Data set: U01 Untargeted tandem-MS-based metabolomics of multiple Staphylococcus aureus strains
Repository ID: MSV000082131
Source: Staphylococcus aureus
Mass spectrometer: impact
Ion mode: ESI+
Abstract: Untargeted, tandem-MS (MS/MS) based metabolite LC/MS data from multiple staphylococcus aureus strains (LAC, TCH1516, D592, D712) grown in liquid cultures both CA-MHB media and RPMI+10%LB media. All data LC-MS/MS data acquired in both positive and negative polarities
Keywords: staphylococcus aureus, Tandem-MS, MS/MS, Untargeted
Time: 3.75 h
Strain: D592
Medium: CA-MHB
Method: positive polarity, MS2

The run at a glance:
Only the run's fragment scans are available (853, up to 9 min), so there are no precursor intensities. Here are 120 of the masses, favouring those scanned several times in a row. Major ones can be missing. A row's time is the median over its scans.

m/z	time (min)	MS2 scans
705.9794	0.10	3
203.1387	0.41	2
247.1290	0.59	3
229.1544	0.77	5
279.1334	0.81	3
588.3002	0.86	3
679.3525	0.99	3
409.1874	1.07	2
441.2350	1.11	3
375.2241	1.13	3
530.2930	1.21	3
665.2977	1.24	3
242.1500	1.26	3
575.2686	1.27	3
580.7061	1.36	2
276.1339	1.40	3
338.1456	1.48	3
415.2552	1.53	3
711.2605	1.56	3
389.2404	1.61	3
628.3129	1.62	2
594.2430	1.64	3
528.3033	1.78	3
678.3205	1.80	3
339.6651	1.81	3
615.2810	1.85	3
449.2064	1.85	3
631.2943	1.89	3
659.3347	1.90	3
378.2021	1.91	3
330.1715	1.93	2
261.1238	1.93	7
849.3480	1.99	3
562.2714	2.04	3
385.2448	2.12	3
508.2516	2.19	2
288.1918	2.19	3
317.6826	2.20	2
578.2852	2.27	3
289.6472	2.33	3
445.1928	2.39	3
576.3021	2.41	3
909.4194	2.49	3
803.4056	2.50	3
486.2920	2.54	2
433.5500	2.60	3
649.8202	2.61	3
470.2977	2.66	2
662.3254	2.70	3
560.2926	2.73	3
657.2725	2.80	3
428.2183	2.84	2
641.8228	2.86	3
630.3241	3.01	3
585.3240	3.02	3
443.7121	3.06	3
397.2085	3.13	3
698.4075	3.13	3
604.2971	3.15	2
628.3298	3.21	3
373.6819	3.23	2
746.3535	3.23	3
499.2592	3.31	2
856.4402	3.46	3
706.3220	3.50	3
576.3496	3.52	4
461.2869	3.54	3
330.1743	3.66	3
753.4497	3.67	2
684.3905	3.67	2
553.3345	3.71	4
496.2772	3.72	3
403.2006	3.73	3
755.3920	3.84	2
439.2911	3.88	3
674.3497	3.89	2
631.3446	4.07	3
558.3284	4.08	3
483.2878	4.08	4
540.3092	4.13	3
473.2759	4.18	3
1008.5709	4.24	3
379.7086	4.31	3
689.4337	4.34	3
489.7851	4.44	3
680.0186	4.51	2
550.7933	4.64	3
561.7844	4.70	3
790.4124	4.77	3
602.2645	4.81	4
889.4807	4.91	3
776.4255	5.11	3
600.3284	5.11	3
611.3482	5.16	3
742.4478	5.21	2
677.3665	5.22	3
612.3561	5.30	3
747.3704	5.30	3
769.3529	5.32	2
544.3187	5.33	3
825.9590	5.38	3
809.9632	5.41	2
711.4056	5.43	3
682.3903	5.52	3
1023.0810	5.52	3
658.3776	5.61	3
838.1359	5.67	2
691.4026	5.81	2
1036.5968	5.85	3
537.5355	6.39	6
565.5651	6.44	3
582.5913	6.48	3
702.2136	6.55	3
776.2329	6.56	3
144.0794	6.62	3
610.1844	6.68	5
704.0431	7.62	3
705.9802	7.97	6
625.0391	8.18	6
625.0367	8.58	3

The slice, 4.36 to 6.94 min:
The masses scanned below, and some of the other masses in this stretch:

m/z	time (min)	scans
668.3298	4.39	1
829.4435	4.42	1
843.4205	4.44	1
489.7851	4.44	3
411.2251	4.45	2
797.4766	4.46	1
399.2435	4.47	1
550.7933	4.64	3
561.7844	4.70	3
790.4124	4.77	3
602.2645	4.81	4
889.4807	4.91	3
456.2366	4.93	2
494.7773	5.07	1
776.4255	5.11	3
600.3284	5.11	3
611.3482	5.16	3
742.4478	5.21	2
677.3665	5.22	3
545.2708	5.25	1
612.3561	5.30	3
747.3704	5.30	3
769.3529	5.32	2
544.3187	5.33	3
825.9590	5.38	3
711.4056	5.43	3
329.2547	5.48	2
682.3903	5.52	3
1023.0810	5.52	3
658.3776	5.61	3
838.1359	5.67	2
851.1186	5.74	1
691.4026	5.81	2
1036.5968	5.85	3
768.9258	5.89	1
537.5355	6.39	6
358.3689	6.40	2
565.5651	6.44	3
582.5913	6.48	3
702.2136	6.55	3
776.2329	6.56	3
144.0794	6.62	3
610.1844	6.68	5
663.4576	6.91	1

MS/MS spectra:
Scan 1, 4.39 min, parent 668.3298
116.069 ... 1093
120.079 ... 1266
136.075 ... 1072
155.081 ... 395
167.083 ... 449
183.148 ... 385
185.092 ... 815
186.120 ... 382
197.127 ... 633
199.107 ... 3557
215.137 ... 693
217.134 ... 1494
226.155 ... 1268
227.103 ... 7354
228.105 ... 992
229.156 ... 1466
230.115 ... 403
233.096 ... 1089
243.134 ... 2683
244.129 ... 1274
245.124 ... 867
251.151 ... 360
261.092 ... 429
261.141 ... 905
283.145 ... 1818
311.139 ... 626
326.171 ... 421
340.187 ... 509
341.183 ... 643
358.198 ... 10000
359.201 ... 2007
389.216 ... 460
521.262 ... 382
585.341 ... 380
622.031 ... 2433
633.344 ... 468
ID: Peaks explained: 283.145 C22H19+, 233.096 C17H13O+, 227.103 C10H15N2O4+, 217.134 C13H17N2O+, 199.107 C9H15N2O3+, 120.079 C8H10N+. Likely formula C34H45N5O9 ([M+H]+, ion C34H46N5O9+).

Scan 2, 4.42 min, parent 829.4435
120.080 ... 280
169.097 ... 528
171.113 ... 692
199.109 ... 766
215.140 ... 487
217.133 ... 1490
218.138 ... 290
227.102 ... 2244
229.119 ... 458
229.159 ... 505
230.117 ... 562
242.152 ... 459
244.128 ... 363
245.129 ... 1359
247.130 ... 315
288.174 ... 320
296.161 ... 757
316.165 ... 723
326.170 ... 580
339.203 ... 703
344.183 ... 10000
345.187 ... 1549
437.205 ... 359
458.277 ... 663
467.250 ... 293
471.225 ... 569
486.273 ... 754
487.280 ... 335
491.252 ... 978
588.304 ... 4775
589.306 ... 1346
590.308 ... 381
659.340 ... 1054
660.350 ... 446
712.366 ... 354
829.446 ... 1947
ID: Likely formula C40H60N8O11 ([M+H]+, ion C40H61N8O11+).

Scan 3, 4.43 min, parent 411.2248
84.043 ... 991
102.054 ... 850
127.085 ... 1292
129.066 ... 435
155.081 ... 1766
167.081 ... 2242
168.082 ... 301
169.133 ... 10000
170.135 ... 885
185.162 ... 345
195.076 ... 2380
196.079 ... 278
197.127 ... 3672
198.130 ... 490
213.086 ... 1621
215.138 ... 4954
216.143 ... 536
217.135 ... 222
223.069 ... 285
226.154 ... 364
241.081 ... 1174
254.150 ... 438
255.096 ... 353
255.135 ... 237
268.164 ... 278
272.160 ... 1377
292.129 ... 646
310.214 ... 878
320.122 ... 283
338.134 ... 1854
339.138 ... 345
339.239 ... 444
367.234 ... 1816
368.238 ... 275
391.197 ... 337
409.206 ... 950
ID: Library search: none. Formula: undetermined. Mass differences fit CO2 to 367.234. Low-mass fragments fit 102.054 C4H8NO2+.

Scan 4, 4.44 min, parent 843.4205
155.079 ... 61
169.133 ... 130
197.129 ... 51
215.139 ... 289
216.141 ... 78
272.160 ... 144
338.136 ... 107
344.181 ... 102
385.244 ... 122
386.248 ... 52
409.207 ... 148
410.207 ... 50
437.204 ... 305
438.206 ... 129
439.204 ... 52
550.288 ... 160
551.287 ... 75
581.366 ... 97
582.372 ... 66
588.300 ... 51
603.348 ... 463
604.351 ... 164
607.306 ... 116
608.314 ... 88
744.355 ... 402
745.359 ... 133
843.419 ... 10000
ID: Likely formula C38H60N8O12 ([M+Na]+, ion C38H60N8NaO12+). This ion alone may not settle the call.

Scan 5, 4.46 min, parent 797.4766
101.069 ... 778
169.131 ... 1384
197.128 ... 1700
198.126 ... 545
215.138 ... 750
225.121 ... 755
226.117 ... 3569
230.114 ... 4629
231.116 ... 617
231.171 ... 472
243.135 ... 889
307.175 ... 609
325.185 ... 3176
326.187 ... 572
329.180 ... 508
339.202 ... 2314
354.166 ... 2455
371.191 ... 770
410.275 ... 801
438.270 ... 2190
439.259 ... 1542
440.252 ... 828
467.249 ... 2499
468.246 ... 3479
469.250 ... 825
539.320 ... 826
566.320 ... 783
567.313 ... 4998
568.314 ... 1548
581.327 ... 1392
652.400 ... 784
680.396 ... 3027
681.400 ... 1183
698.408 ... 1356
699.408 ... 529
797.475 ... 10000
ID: Assigned product ions: 698.408 C32H56N7O10+, 440.252 C25H34N3O4+, 226.117 C10H16N3O3+, 197.128 C10H17N2O2+. Best ion formula, uncertain: C37H65N8O11+.

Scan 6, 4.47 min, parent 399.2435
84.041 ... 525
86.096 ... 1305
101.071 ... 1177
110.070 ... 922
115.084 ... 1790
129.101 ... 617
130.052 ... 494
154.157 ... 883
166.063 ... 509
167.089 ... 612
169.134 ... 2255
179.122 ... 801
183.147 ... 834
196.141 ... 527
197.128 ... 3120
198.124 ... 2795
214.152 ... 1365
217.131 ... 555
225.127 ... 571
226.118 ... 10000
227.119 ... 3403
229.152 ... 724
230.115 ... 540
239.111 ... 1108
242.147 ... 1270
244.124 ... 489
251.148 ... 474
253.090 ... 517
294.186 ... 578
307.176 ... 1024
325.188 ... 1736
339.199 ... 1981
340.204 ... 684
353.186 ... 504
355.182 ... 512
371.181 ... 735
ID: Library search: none. Formula: undetermined. Low-mass fragments fit 154.157 C10H20N+, 115.084 C5H11N2O+, 101.071 C4H9N2O+, 86.096 C5H12N+.

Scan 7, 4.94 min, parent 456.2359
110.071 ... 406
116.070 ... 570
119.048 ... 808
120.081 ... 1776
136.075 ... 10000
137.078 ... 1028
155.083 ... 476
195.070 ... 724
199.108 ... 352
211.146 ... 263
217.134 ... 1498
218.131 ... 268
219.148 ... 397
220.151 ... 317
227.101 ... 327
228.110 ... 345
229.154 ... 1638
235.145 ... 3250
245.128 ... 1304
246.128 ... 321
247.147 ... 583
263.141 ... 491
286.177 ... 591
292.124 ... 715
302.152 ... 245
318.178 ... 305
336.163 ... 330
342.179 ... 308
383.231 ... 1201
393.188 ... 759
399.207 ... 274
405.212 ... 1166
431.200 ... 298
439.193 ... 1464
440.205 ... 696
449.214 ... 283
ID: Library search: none. Formula: undetermined. Low-mass fragments fit 120.081 C8H10N+, 116.070 C5H10NO2+. Possible markers: 120.081 (phenylalanine immonium).

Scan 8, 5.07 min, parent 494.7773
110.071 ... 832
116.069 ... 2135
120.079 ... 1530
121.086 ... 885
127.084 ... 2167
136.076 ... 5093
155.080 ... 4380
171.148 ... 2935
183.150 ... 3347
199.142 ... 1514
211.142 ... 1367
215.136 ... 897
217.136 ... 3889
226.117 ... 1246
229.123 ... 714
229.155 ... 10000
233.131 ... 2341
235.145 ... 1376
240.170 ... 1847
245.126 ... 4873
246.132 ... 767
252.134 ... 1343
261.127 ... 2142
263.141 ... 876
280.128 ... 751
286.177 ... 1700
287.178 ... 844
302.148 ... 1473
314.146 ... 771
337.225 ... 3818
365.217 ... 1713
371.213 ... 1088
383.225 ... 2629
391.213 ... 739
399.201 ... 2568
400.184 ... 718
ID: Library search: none. Formula: undetermined. Low-mass fragments fit 136.076 C8H10NO+, 116.069 C5H10NO2+. Possible markers: 136.076 (tyrosine immonium).

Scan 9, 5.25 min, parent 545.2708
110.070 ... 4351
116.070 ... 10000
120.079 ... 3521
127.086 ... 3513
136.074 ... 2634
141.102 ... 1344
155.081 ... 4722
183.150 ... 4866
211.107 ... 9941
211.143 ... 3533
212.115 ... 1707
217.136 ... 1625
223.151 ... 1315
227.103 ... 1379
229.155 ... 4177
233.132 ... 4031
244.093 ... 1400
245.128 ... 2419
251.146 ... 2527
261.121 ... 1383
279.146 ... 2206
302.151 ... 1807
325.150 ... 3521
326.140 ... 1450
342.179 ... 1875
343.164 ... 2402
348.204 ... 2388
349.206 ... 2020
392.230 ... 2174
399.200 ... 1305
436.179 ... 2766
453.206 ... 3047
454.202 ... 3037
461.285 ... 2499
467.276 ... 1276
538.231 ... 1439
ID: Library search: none. Formula: undetermined. Mass differences fit C3H9NO2 to 454.202. Low-mass fragments fit 141.102 C7H13N2O+, 116.070 C5H10NO2+.

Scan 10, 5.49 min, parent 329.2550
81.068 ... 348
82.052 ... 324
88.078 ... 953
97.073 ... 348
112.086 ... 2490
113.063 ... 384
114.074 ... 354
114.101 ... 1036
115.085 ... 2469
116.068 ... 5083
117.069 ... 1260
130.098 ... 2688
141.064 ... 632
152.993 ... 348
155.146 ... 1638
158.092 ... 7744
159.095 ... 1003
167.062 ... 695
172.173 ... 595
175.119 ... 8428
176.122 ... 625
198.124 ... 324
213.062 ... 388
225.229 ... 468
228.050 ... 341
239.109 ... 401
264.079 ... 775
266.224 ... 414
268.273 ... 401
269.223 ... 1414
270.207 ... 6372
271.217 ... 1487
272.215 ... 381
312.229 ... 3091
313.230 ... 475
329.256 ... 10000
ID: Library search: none. Formula: undetermined. Low-mass fragments fit 116.068 C5H10NO2+, 115.085 C5H11N2O+.

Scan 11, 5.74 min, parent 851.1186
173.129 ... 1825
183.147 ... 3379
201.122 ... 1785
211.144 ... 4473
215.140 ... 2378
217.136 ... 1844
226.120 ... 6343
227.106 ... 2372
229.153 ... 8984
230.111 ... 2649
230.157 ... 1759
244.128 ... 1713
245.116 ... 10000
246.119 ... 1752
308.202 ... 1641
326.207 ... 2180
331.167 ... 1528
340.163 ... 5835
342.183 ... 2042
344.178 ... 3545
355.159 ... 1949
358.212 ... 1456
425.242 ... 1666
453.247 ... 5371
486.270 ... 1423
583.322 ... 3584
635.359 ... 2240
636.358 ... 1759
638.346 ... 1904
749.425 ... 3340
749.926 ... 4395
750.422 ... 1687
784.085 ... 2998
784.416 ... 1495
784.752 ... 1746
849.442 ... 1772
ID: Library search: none. Formula: undetermined.

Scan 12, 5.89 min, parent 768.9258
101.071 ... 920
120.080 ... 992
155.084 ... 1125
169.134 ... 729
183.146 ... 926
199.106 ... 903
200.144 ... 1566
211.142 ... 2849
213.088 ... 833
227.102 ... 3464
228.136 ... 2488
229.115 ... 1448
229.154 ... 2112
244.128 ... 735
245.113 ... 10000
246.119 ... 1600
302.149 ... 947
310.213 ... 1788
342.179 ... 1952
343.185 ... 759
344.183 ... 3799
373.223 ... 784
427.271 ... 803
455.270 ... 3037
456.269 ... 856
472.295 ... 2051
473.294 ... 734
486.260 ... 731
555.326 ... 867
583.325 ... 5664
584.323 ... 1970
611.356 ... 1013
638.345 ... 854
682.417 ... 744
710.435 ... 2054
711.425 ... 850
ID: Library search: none. Formula: undetermined. Low-mass fragments fit 155.084 C12H11+, 120.080 C8H10N+, 101.071 C4H9N2O+.

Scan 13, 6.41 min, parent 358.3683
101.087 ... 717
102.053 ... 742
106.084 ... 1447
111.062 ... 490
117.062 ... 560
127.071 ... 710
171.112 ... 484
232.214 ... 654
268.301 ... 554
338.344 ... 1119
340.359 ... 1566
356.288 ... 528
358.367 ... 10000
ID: Best ion formula, uncertain: C22H48NO2+.

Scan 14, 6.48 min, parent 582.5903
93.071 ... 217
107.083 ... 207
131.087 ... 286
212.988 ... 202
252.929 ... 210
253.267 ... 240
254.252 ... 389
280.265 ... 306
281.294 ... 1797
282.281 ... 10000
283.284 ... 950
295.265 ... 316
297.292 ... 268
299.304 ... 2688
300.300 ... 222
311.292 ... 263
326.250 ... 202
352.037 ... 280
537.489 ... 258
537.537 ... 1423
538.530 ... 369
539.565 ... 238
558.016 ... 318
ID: Fragments: 299.304 C18H39N2O+, 281.294 C18H37N2+. Best ion formula, uncertain: C36H76N3O2+.

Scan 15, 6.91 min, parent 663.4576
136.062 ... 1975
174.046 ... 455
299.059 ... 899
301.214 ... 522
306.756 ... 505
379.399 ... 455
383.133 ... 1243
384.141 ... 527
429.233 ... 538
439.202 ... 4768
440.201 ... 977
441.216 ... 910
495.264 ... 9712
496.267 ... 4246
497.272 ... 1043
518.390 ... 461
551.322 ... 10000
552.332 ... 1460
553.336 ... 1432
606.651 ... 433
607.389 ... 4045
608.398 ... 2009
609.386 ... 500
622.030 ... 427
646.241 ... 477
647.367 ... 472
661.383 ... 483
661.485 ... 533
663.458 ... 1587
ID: Fragments: 607.389 C38H56O4P+, 551.322 C34H48O4P+, 495.264 C30H40O4P+, 439.202 C26H32O4P+. Likely Tris(2,4-di-tert-butylphenyl)phosphate, CC(C)(C)c1ccc(OP(=O)(Oc2ccc(C(C)(C)C)cc2C(C)(C)C)Oc2ccc(C(C)(C)C)cc2C(C)(C)C)c(C(C)(C)C)c1 (C42H63O4P, [M+H]+). Likely class: Organic phosphoric acids and derivatives.
Candidates for C42H63O4P [M+H]+, with the chance of each: Tris(2,4-di-tert-butylphenyl)phosphate, CC(C)(C)c1ccc(OP(=O)(Oc2ccc(C(C)(C)C)cc2C(C)(C)C)Oc2ccc(C(C)(C)C)cc2C(C)(C)C)c(C(C)(C)C)c1 81%; something else 19%

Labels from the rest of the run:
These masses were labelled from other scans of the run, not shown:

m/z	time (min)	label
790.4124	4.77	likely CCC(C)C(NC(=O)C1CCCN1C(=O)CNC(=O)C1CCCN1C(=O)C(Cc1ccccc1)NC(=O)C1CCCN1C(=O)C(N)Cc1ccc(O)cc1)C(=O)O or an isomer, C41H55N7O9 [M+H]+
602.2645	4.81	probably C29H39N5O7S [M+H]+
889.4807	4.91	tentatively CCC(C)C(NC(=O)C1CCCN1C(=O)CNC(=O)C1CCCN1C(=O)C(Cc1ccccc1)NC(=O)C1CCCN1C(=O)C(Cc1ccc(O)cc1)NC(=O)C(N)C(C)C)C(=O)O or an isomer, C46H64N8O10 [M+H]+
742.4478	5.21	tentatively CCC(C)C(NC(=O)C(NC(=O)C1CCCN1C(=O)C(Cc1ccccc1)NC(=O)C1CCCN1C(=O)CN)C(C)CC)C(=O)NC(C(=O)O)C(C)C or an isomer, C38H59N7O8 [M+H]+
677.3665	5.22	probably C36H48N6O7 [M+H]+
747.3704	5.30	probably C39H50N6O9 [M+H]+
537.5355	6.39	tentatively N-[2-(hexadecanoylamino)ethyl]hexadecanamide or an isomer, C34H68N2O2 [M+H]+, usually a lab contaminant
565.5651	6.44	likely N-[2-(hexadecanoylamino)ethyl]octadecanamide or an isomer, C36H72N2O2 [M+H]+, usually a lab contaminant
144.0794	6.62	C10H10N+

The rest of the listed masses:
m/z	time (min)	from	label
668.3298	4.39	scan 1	probably C34H45N5O9 [M+H]+
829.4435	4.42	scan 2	probably C40H60N8O11 [M+H]+
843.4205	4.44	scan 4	probably C38H60N8O12 [M+Na]+
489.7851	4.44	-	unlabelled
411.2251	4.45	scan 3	unlabelled
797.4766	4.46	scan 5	tentatively C37H65N8O11+
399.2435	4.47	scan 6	unlabelled
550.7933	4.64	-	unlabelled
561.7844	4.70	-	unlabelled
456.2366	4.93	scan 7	unlabelled
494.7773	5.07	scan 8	unlabelled
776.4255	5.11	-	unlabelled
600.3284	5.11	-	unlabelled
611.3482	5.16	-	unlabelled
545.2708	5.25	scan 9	unlabelled
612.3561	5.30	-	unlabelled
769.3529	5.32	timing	probably [M+Na]+ of the molecule that gives 747.3704 (C39H50N6O9)
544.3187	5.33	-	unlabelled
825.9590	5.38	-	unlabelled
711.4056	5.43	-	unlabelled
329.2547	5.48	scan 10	unlabelled
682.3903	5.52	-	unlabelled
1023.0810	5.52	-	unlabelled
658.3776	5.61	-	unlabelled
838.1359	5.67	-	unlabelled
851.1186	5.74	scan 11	unlabelled
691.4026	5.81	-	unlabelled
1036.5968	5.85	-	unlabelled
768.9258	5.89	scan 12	unlabelled
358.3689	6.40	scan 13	tentatively C22H48NO2+
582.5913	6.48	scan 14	tentatively C36H76N3O2+
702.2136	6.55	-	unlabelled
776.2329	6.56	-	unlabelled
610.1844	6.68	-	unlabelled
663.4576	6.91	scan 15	likely Tris(2,4-di-tert-butylphenyl)phosphate, C42H63O4P [M+H]+, usually a lab contaminant

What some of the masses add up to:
- At 5.30 min, 2 masses probably come from one molecule, C39H50N6O9: 747.3704 [M+H]+ and 769.3529 [M+Na]+.